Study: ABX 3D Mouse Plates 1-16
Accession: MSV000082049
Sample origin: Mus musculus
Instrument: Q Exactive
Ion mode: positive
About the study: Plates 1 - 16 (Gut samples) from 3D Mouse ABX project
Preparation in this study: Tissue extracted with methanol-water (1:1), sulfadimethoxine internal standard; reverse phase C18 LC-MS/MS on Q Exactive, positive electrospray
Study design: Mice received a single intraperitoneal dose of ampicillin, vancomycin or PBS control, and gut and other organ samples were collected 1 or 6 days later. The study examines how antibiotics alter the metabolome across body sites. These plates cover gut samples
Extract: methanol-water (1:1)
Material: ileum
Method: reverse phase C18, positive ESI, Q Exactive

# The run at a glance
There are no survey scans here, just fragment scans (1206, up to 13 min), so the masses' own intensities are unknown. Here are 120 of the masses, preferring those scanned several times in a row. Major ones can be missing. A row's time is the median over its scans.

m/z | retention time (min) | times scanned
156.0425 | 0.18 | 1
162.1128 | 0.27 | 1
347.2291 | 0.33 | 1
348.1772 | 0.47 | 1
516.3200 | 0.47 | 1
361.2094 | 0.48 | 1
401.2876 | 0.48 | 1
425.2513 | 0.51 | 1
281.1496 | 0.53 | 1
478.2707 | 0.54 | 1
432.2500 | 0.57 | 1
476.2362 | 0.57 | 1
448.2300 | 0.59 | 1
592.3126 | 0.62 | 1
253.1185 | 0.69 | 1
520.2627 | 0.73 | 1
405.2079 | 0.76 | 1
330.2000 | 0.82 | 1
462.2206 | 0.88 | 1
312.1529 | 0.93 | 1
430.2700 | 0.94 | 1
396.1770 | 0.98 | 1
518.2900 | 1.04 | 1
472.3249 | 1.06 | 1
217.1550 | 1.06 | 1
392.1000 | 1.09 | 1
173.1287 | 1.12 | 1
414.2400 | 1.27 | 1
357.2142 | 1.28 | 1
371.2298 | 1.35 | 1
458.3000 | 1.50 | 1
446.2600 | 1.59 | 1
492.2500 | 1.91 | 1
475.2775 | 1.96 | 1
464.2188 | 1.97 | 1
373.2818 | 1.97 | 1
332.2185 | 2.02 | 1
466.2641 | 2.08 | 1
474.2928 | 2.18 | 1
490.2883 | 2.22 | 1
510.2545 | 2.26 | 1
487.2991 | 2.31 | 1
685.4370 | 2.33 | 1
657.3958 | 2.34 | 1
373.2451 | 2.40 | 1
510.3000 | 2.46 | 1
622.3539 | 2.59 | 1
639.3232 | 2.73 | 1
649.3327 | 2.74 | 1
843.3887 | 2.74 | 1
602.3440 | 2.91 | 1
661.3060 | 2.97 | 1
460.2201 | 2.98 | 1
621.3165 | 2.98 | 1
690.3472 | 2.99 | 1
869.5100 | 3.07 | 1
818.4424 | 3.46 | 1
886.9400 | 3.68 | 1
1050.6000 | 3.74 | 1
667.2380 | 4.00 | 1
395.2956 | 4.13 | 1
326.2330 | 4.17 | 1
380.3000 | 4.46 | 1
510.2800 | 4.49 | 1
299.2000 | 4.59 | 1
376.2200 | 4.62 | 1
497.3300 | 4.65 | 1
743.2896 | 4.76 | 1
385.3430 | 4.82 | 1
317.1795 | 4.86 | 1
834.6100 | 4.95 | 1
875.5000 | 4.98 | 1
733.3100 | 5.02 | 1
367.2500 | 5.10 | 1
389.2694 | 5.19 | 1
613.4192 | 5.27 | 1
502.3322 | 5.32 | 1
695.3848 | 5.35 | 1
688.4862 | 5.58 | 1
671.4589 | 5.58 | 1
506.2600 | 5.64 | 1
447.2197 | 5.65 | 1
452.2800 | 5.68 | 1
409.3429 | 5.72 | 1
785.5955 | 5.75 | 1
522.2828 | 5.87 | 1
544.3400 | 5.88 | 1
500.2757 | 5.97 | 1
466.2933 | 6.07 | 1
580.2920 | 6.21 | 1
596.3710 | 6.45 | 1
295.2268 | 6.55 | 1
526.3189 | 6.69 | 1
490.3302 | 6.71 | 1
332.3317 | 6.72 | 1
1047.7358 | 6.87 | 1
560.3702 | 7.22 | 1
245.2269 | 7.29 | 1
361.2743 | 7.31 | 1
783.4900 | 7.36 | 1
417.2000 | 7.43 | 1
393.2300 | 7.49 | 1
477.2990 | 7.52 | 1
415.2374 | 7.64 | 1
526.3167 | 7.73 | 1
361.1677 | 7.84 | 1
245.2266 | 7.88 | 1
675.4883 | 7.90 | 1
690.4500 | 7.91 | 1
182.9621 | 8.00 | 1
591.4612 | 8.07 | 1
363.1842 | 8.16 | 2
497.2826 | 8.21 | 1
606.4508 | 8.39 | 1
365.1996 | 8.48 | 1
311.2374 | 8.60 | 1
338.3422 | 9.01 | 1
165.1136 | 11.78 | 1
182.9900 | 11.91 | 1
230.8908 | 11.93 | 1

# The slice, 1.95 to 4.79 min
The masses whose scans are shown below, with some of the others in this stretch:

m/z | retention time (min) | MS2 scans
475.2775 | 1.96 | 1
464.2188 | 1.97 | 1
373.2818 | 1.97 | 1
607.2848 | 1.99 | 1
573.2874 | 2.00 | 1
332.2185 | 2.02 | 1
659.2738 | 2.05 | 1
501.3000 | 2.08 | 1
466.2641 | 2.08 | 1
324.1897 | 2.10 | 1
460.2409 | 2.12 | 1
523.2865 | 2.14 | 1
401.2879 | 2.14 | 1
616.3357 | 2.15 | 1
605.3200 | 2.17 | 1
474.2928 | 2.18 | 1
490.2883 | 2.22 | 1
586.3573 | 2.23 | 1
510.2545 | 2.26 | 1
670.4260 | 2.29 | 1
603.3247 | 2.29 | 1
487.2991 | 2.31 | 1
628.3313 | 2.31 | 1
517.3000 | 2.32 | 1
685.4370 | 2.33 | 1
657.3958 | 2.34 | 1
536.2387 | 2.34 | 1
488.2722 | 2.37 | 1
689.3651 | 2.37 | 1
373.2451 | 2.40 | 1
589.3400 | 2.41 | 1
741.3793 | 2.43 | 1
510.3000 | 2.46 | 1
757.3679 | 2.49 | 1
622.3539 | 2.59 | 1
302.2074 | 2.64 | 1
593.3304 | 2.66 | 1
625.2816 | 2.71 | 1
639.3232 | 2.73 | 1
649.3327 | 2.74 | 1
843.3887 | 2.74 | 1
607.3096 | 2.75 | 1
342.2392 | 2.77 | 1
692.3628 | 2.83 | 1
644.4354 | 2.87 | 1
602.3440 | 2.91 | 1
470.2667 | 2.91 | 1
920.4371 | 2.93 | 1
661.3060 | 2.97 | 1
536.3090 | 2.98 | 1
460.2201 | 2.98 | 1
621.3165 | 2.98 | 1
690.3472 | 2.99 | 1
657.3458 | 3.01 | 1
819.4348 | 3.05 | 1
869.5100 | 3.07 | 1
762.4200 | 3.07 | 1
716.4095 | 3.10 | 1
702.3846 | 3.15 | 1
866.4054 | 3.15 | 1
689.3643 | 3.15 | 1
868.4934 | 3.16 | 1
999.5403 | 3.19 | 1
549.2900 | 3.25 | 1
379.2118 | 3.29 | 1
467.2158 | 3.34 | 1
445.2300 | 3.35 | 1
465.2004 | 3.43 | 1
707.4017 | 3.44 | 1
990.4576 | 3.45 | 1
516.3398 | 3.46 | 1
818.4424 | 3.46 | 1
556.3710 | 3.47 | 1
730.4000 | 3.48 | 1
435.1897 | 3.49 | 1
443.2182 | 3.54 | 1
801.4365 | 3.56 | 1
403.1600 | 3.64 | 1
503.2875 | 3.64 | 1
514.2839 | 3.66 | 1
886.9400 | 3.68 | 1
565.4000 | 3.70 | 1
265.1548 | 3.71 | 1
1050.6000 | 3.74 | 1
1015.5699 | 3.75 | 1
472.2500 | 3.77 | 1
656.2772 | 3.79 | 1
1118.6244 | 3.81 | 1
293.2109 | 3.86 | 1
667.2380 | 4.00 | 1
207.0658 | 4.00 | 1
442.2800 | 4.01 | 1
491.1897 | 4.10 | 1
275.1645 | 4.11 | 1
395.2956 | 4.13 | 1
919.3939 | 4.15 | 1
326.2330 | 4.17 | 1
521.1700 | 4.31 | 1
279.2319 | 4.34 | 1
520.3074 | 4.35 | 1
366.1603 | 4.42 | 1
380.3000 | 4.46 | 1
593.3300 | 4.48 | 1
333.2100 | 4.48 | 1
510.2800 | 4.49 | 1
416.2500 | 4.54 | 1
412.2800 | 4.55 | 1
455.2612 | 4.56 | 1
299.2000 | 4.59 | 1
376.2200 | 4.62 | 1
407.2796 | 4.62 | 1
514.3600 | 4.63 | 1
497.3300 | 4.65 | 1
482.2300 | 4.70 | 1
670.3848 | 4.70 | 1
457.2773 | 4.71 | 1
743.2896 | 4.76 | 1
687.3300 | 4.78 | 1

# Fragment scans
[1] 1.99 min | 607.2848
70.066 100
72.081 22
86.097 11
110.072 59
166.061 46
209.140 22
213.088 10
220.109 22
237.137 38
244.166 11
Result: Small ions: 110.072 C5H8N3+, 86.097 C5H12N+, 72.081 C4H10N+, 70.066 C4H8N+. Often a marker: 110.072 (histidine immonium), 70.066 (proline immonium); isomers are possible. Formula: undetermined. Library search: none.

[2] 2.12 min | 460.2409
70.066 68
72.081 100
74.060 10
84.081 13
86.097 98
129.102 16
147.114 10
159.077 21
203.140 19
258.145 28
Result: C19H34N5O8+; most likely C19H33N5O8 as [M+H]+. No structure assigned. A better scan would help confirm this.
Peak assignments: 258.145 C11H20N3O4+ | 203.140 C9H19N2O3+ | 159.077 C6H11N2O3+ | 147.114 C6H15N2O2+ | 129.102 C6H13N2O+ | 86.097 C5H12N+ | 84.081 C5H10N+ | 74.060 C3H8NO+ | 72.081 C4H10N+ | 70.066 C4H8N+

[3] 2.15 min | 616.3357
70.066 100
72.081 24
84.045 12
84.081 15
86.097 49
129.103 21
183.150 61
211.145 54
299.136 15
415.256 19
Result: Small ions: 129.103 C6H13N2O+, 86.097 C5H12N+, 84.081 C5H10N+, 84.045 C4H6NO+, 72.081 C4H10N+, 70.066 C4H8N+. Often a marker: 86.097 (leucine or isoleucine immonium), 84.081 (lysine or pipecolate immonium), 70.066 (proline immonium); isomers are possible. Formula: undetermined. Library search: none.

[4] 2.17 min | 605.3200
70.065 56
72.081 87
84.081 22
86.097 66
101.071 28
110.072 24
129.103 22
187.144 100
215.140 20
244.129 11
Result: Small ions: 129.103 C6H13N2O+, 110.072 C5H8N3+, 101.071 C4H9N2O+, 86.097 C5H12N+, 84.081 C5H10N+, 72.081 C4H10N+, 70.065 C4H8N+. Often a marker: 110.072 (histidine immonium), 86.097 (leucine or isoleucine immonium), 84.081 (lysine or pipecolate immonium); isomers are possible. Formula: undetermined. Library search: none.

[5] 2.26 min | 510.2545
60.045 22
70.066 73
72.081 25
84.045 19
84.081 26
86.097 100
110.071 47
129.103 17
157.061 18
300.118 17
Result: Ion formula probably C21H37N5NaO8+. Another ion of the same compound would help confirm this.
Peak assignments: 300.118 C10H19N3NaO6+ | 157.061 C6H9N2O3+ | 129.103 C6H13N2O+ | 110.071 C5H8N3+ | 86.097 C5H12N+ | 84.081 C5H10N+ | 84.045 C4H6NO+ | 72.081 C4H10N+ | 70.066 C4H8N+ | 60.045 C2H6NO+

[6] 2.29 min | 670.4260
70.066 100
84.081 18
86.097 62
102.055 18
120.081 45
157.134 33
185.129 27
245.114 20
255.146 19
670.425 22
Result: Ion formula probably C30H56N9O8+. A better scan would help confirm this.
Peak assignments: 670.425 C30H56N9O8+ (precursor) | 255.146 C11H19N4O3+ | 185.129 C9H17N2O2+ | 157.134 C8H17N2O+ | 120.081 C8H10N+ | 102.055 C4H8NO2+ | 86.097 C5H12N+ | 84.081 C5H10N+ | 70.066 C4H8N+

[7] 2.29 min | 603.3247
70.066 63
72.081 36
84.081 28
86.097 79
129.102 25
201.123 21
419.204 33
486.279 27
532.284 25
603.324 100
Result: C26H44N8NaO7+; most likely C26H44N8O7 as [M+Na]+. No structure assigned. Another ion of the same compound would help confirm this.
Peak assignments: 603.324 C26H44N8NaO7+ (precursor) | 532.284 C23H39N7NaO6+ (loss of C3H5NO) | 201.123 C9H17N2O3+ | 129.102 C6H13N2O+ | 86.097 C5H12N+ | 84.081 C5H10N+ | 72.081 C4H10N+ | 70.066 C4H8N+

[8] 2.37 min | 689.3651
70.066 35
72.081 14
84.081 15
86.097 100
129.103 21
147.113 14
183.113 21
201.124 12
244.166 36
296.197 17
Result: Small ions: 147.113 C6H15N2O2+, 129.103 C6H13N2O+, 86.097 C5H12N+, 84.081 C5H10N+, 72.081 C4H10N+, 70.066 C4H8N+. Often a marker: 86.097 (leucine or isoleucine immonium), 70.066 (proline immonium); isomers are possible. Formula: undetermined. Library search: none.

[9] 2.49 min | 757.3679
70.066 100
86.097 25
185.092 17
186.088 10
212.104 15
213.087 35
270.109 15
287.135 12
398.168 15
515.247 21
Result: Small ions: 86.097 C5H12N+, 70.066 C4H8N+. Often a marker: 86.097 (leucine or isoleucine immonium), 70.066 (proline immonium); isomers are possible. Formula: undetermined. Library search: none.

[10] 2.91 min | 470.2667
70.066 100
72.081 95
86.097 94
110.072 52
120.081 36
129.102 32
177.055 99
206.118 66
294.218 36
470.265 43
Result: C26H36N3O5+; most likely C26H35N3O5 as [M+H]+. No structure assigned.
Peak assignments: 470.265 C26H36N3O5+ (precursor) | 294.218 C16H28N3O2+ (loss of C10H8O3) | 206.118 C12H16NO2+ | 177.055 C10H9O3+ | 129.102 C6H13N2O+ | 120.081 C8H10N+ | 110.072 C5H8N3+ | 86.097 C5H12N+ | 72.081 C4H10N+ | 70.066 C4H8N+
Candidates for C26H35N3O5 [M+H]+, with the chance of each: COc1cc(C=CC(=O)N(CCCCNCCCN)C(=O)CCc2ccc(O)cc2)ccc1O (in silico): 0.08 | COc1cc(C=CC(=O)N(CCCCN)CCCNC(=O)CCc2ccc(O)cc2)ccc1O (in silico): 0.04 | other: 0.88

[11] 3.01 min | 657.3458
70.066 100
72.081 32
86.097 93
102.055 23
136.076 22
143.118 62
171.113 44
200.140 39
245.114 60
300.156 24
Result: Ion formula probably C29H49N6O11+.
Peak assignments: 300.156 C13H22N3O5+ | 245.114 C10H17N2O5+ | 200.140 C9H18N3O2+ | 171.113 C8H15N2O2+ | 143.118 C7H15N2O+ | 136.076 C8H10NO+ | 102.055 C4H8NO2+ | 86.097 C5H12N+ | 72.081 C4H10N+ | 70.066 C4H8N+

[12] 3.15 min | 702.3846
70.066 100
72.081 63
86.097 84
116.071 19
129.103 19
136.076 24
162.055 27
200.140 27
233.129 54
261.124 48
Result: Small ions: 136.076 C8H10NO+, 129.103 C6H13N2O+, 116.071 C5H10NO2+, 86.097 C5H12N+, 72.081 C4H10N+, 70.066 C4H8N+. Often a marker: 136.076 (tyrosine immonium), 86.097 (leucine or isoleucine immonium), 70.066 (proline immonium); isomers are possible. Formula: undetermined. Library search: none.

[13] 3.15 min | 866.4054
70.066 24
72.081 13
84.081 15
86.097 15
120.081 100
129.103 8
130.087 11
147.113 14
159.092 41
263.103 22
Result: Ion formula C41H56N9O12+; adduct and structure open. Likely class: Polypeptides.
Peak assignments: 263.103 C13H15N2O4+ | 159.092 C10H11N2+ | 147.113 C6H15N2O2+ | 130.087 C6H12NO2+ | 129.103 C6H13N2O+ | 120.081 C8H10N+ | 86.097 C5H12N+ | 84.081 C5H10N+ | 72.081 C4H10N+ | 70.066 C4H8N+

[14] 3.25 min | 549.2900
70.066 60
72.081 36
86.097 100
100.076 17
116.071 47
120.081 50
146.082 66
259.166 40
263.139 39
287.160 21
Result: Ion formula probably C27H41N4O8+.
Peak assignments: 287.160 C13H23N2O5+ | 263.139 C14H19N2O3+ | 259.166 C12H23N2O4+ | 146.082 C6H12NO3+ | 120.081 C8H10N+ | 116.071 C5H10NO2+ | 100.076 C5H10NO+ | 86.097 C5H12N+ | 72.081 C4H10N+ | 70.066 C4H8N+

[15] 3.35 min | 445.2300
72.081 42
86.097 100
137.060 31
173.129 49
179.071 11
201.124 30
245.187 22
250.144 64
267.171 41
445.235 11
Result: Small ions: 173.129 C8H17N2O2+, 86.097 C5H12N+, 72.081 C4H10N+. Often a marker: 86.097 (leucine or isoleucine immonium); isomers are possible. Candidate ion formulas, none certain: C19H33N4O8+ 0.27. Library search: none.

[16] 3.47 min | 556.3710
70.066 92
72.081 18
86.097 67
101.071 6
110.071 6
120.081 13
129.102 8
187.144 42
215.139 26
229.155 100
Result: C27H50N5O7+; most likely C27H49N5O7 as [M+H]+. No structure assigned.
Peak assignments: 229.155 C11H21N2O3+ | 215.139 C10H19N2O3+ | 187.144 C9H19N2O2+ | 129.102 C6H13N2O+ | 120.081 C8H10N+ | 110.071 C5H8N3+ | 101.071 C4H9N2O+ | 86.097 C5H12N+ | 72.081 C4H10N+ | 70.066 C4H8N+

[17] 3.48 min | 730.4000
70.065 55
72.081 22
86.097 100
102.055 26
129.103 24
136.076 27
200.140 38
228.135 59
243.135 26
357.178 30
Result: Small ions: 136.076 C8H10NO+, 129.103 C6H13N2O+, 102.055 C4H8NO2+, 86.097 C5H12N+, 72.081 C4H10N+, 70.065 C4H8N+. Often a marker: 136.076 (tyrosine immonium), 86.097 (leucine or isoleucine immonium), 70.065 (proline immonium); isomers are possible. Formula: undetermined. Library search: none.

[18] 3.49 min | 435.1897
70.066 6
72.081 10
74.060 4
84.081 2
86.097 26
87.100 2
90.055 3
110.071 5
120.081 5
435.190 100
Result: C23H28N2NaO5+; most likely C23H28N2O5 as [M+Na]+. No structure assigned. Another ion of the same compound would help confirm this.
Peak assignments: 435.190 C23H28N2NaO5+ (precursor) | 120.081 C8H10N+ | 90.055 C3H8NO2+ | 86.097 C5H12N+ | 84.081 C5H10N+ | 74.060 C3H8NO+ | 72.081 C4H10N+ | 70.066 C4H8N+

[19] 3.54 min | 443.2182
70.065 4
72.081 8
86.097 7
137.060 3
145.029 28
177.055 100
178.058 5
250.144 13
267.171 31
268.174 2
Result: Level 3: related to the [M+H]+ ion of Diferuloyl putrescine, COc1cc(C=CC(=O)NCCCCNC(=O)C=Cc2ccc(O)c(OC)c2)ccc1O, with +H2 (+2.0157 Da). Ion C24H31N2O6+, neutral C24H30N2O6. Reads as two more hydrogens (a reduced form). The scaffold is a hypothesis.
Peak assignments: 267.171 C14H23N2O3+ (loss of C10H8O3) | 250.144 C14H20NO3+ (loss of C10H11NO3) | 177.055 C10H9O3+ | 145.029 C9H5O2+

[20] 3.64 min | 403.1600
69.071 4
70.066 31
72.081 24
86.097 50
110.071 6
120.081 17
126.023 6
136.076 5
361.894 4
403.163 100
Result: Candidate ion formulas, none certain: C20H24FN4O2S+ 0.88. The first would be C20H23FN4O2S as [M+H]+. Under C20H24FN4O2S+: fragments: 136.076 C8H10NO+, 120.081 C8H10N+, 110.071 C5H8N3+, 86.097 C5H12N+, 72.081 C4H10N+, 70.066 C4H8N+, 69.071 C5H9+. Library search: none.

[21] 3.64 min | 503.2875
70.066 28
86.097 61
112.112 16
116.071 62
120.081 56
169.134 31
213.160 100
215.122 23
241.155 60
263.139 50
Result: Ion formula C26H39N4O6+; adduct and structure open.
Peak assignments: 263.139 C14H19N2O3+ | 241.155 C12H21N2O3+ | 213.160 C11H21N2O2+ | 169.134 C9H17N2O+ | 120.081 C8H10N+ | 116.071 C5H10NO2+ | 112.112 C7H14N+ | 86.097 C5H12N+ | 70.066 C4H8N+

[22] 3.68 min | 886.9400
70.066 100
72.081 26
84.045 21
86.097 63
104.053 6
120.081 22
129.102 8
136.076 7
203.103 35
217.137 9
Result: Small ions: 129.102 C6H13N2O+, 120.081 C8H10N+, 86.097 C5H12N+, 84.045 C4H6NO+, 72.081 C4H10N+, 70.066 C4H8N+. Often a marker: 120.081 (phenylalanine immonium), 86.097 (leucine or isoleucine immonium), 84.045 (glutamate or glutamine fragment); isomers are possible. Formula: undetermined. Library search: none.

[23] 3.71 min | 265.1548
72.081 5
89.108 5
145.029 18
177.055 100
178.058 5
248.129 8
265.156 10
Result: [M+H]+, C14H20N2O3, COc1cc(C=CC(=O)NCCCCN)ccc1O, Feruloylputrescine [level 2].
Peak assignments: 265.156 C14H21N2O3+ (precursor) | 248.129 C14H18NO3+ (loss of NH3) | 177.055 C10H9O3+ feruloyl acylium | 145.029 C9H5O2+ | 89.108 C4H13N2+ (piece *NCCCCN) | 72.081 C4H10N+ (piece *CCCCN)

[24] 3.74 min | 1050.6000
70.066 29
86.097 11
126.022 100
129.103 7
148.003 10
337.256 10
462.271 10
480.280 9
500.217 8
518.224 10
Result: Small ions: 129.103 C6H13N2O+, 86.097 C5H12N+, 70.066 C4H8N+. Often a marker: 70.066 (proline immonium); isomers are possible. Formula: undetermined. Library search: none.

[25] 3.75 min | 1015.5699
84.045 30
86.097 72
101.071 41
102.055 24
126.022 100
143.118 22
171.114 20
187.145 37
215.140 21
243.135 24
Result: Small ions: 143.118 C7H15N2O+, 102.055 C4H8NO2+, 101.071 C4H9N2O+, 86.097 C5H12N+, 84.045 C4H6NO+. Often a marker: 86.097 (leucine or isoleucine immonium), 84.045 (glutamate or glutamine fragment); isomers are possible. Formula: undetermined. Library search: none.

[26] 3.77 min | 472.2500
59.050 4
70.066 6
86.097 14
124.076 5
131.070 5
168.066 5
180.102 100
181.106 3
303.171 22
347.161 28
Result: Ion formula C25H39NNaO4S+; adduct and structure open. Another ion of the same compound would help confirm this.
Peak assignments: 180.102 C10H14NO2+ | 168.066 C8H10NO3+ | 131.070 C6H11O3+ | 124.076 C7H10NO+ | 86.097 C5H12N+ | 70.066 C4H8N+

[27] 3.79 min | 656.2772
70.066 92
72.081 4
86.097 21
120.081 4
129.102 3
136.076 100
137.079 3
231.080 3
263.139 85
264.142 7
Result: Ion formula C32H42N5O8S+; adduct and structure open.
Peak assignments: 263.139 C14H19N2O3+ | 136.076 C8H10NO+ | 86.097 C5H12N+ | 70.066 C4H8N+

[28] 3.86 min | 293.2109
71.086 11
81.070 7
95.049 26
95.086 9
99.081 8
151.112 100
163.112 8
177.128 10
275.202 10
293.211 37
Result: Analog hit: FA 18:3;O | [M+H]+ | delta -2.0157 | -H2. Likely C18H28O3, observed as [M+H]+. The scaffold is a hypothesis.
Peak assignments: 293.211 C18H29O3+ (precursor) | 275.202 C18H27O2+ (loss of H2O) | 177.128 C12H17O+ (loss of C6H12O2) | 163.112 C11H15O+ (loss of C7H14O2) | 151.112 C10H15O+ (loss of C8H14O2) | 99.081 C6H11O+ (loss of C12H18O2) | 95.086 C7H11+ (loss of C11H18O3) | 95.049 C6H7O+ (loss of C12H22O2) | 81.070 C6H9+ | 71.086 C5H11+

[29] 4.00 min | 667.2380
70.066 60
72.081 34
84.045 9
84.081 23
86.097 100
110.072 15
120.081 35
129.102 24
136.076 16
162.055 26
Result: Small ions: 136.076 C8H10NO+, 129.102 C6H13N2O+, 120.081 C8H10N+, 110.072 C5H8N3+, 86.097 C5H12N+, 84.081 C5H10N+, 84.045 C4H6NO+, 72.081 C4H10N+, 70.066 C4H8N+. Often a marker: 136.076 (tyrosine immonium), 120.081 (phenylalanine immonium), 110.072 (histidine immonium); isomers are possible. Formula: undetermined. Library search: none.

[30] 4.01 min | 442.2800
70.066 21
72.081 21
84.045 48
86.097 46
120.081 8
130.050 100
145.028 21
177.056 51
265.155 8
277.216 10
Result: Small ions: 130.050 C5H8NO3+, 120.081 C8H10N+, 86.097 C5H12N+, 84.045 C4H6NO+, 72.081 C4H10N+, 70.066 C4H8N+. Often a marker: 86.097 (leucine or isoleucine immonium), 84.045 (glutamate or glutamine fragment), 70.066 (proline immonium); isomers are possible. Formula: undetermined. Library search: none.

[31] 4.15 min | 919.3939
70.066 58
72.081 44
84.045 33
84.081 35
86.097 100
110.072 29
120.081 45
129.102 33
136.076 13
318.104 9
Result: Small ions: 120.081 C8H10N+, 110.072 C5H8N3+, 86.097 C5H12N+, 84.081 C5H10N+, 84.045 C4H6NO+, 72.081 C4H10N+, 70.066 C4H8N+. Often a marker: 120.081 (phenylalanine immonium), 110.072 (histidine immonium), 86.097 (leucine or isoleucine immonium); isomers are possible. Formula: undetermined. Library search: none.

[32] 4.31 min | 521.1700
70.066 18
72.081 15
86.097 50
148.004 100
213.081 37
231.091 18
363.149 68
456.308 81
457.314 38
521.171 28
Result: Small ions: 86.097 C5H12N+, 72.081 C4H10N+, 70.066 C4H8N+. Often a marker: 86.097 (leucine or isoleucine immonium), 70.066 (proline immonium); isomers are possible. Formula: undetermined. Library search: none.

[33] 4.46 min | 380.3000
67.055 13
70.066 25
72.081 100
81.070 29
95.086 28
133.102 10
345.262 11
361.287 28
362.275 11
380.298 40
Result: Ion formula probably C22H39N2O3+. What was isolated is the M+1 isotope of that ion.

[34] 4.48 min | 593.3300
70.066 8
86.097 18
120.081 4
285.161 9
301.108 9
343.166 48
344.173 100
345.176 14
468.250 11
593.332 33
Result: Small ions: 86.097 C5H12N+, 70.066 C4H8N+. Often a marker: 86.097 (leucine or isoleucine immonium); isomers are possible. Formula: undetermined. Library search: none.

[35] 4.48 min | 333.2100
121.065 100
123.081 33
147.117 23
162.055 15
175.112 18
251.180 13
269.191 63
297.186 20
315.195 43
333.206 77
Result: Small ions: 147.117 C11H15+, 123.081 C8H11O+, 121.065 C8H9O+. Formula: undetermined. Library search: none.

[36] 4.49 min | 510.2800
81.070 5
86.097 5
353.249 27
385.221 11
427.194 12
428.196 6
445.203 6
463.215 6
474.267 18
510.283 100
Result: Small ions: 86.097 C5H12N+, 81.070 C6H9+. Often a marker: 86.097 (leucine or isoleucine immonium); isomers are possible. Formula: undetermined. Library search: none.

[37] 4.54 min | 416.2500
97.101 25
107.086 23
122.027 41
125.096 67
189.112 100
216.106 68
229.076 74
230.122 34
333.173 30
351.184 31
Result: Small ions: 125.096 C8H13O+, 107.086 C8H11+, 97.101 C7H13+. Formula: undetermined. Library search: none.

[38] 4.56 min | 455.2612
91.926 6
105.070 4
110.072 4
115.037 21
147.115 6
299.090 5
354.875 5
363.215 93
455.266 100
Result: Candidate ion formulas, none certain: C22H40NaO8+ 0.11. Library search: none.

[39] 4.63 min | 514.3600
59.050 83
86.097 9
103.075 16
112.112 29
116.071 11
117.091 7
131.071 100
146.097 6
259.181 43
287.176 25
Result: Ion formula probably C24H52NO10+.
Peak assignments: 131.071 C6H11O3+ | 117.091 C6H13O2+ | 103.075 C5H11O2+ | 59.050 C3H7O+

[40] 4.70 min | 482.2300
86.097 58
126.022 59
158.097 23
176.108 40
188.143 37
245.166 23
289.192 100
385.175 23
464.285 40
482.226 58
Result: Small ions: 158.097 C11H12N+, 86.097 C5H12N+. Often a marker: 86.097 (leucine or isoleucine immonium); isomers are possible. Candidate ion formulas, none certain: C21H37N3NaO6S+ 0.09. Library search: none.

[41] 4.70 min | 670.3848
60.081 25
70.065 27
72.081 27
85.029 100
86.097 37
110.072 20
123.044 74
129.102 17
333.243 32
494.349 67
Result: Small ions: 123.044 C7H7O2+, 110.072 C5H8N3+, 86.097 C5H12N+, 85.029 C4H5O2+, 72.081 C4H10N+, 70.065 C4H8N+, 60.081 C3H10N+. Often a marker: 110.072 (histidine immonium), 86.097 (leucine or isoleucine immonium), 85.029 (the acylcarnitine marker); isomers are possible. Formula: undetermined. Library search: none.

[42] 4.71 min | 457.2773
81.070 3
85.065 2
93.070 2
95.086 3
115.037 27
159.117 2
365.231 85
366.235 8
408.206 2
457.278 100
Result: Candidate ion formulas, none certain: C22H42NaO8+ 0.51. The first would be C22H42O8 as [M+Na]+. Under C22H42NaO8+: fragments: 365.231 C19H34NaO5+, 115.037 C3H8NaO3+. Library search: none.

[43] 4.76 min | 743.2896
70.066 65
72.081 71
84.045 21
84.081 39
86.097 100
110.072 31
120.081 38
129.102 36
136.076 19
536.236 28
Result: Small ions: 136.076 C8H10NO+, 129.102 C6H13N2O+, 120.081 C8H10N+, 86.097 C5H12N+, 84.081 C5H10N+, 84.045 C4H6NO+, 72.081 C4H10N+, 70.066 C4H8N+. Often a marker: 136.076 (tyrosine immonium), 120.081 (phenylalanine immonium), 86.097 (leucine or isoleucine immonium); isomers are possible. Formula: undetermined. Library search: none.

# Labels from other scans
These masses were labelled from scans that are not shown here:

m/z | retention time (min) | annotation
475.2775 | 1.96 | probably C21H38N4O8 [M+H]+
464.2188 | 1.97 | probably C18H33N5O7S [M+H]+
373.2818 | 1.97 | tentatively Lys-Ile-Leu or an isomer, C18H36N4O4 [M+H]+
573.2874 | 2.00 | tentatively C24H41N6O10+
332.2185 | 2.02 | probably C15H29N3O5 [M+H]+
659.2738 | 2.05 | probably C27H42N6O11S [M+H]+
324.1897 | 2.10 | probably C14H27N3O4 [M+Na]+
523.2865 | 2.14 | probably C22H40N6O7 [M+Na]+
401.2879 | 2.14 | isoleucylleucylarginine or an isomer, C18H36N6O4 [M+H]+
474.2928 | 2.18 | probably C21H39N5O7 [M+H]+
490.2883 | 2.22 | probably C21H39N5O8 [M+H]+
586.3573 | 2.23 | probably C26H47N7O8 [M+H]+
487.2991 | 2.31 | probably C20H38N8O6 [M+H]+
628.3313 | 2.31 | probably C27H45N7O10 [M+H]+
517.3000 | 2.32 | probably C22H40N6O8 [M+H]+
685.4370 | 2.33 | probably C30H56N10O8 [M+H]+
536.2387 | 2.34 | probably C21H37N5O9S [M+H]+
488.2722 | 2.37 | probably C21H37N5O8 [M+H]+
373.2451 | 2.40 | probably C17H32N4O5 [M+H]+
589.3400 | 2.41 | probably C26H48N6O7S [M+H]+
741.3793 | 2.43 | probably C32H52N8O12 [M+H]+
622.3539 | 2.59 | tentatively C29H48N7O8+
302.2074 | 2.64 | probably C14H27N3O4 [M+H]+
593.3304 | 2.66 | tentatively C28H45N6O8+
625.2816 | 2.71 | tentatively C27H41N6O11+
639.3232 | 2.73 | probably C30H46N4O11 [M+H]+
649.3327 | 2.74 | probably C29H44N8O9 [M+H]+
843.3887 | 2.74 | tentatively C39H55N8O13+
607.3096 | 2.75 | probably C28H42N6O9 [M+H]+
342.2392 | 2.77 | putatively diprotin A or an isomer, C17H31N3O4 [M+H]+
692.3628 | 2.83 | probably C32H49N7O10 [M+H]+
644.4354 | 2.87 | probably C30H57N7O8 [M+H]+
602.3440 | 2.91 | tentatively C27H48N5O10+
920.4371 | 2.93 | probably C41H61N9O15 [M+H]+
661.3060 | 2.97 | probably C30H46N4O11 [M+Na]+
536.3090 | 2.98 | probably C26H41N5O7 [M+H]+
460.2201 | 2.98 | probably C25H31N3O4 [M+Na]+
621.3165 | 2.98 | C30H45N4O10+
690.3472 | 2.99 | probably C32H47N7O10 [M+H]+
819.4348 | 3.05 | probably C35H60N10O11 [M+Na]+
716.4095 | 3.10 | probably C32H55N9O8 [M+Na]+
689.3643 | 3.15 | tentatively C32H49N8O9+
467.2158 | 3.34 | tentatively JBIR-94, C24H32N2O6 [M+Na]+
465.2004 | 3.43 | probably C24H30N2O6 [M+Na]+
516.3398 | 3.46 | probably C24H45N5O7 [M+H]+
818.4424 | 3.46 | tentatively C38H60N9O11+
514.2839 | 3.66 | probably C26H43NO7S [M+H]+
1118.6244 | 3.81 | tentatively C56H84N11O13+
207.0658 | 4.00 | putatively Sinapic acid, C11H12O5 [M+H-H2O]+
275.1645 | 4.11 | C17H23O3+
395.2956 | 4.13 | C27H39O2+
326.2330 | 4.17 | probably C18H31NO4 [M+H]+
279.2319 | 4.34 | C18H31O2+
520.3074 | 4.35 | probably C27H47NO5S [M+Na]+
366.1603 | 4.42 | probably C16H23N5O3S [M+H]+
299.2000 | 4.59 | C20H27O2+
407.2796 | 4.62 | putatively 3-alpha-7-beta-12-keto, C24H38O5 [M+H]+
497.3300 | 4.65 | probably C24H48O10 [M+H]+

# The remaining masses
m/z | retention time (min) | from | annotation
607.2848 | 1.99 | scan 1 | unassigned
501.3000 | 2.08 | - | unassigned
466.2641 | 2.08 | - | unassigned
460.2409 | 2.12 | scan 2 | probably C19H33N5O8 [M+H]+
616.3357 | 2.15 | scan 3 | unassigned
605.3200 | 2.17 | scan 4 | unassigned
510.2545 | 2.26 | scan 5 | tentatively C21H37N5NaO8+
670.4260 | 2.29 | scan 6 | tentatively C30H56N9O8+
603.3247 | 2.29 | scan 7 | probably C26H44N8O7 [M+Na]+
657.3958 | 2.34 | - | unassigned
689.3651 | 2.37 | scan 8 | unassigned
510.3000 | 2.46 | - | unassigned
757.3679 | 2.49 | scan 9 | unassigned
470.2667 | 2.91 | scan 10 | probably C26H35N3O5 [M+H]+
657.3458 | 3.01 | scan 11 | tentatively C29H49N6O11+
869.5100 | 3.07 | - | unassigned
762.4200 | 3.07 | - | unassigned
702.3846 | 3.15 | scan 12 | unassigned
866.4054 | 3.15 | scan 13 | C41H56N9O12+
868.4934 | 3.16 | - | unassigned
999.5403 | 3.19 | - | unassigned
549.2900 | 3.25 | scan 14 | tentatively C27H41N4O8+
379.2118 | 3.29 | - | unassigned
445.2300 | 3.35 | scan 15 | unassigned
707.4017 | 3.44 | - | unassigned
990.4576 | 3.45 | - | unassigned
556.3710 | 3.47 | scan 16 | probably C27H49N5O7 [M+H]+
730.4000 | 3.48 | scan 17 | unassigned
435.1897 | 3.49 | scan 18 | probably C23H28N2O5 [M+Na]+
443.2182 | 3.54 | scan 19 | probably C24H30N2O6 [M+H]+
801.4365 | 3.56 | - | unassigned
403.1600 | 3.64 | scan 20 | unassigned
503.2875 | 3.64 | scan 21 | C26H39N4O6+
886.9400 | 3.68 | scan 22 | unassigned
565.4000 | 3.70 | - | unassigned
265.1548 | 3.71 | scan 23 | putatively Feruloylputrescine, C14H20N2O3 [M+H]+
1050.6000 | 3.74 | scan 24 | unassigned
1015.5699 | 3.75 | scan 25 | unassigned
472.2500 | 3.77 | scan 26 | probably C25H39NNaO4S+
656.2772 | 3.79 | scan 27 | C32H42N5O8S+
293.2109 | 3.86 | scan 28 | probably C18H28O3 [M+H]+
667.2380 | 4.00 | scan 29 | unassigned
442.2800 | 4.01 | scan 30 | unassigned
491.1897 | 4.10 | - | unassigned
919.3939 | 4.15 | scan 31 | unassigned
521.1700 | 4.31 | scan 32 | unassigned
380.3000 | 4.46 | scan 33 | perhaps an isotope peak of C22H39N2O3+
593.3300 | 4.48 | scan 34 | unassigned
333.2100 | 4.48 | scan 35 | unassigned
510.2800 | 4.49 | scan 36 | unassigned
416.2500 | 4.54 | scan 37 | unassigned
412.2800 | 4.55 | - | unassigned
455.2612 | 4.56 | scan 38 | unassigned
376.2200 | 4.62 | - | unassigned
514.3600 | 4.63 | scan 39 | tentatively C24H52NO10+
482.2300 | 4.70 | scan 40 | unassigned
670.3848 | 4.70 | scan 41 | unassigned
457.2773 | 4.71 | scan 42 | unassigned
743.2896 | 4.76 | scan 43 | unassigned
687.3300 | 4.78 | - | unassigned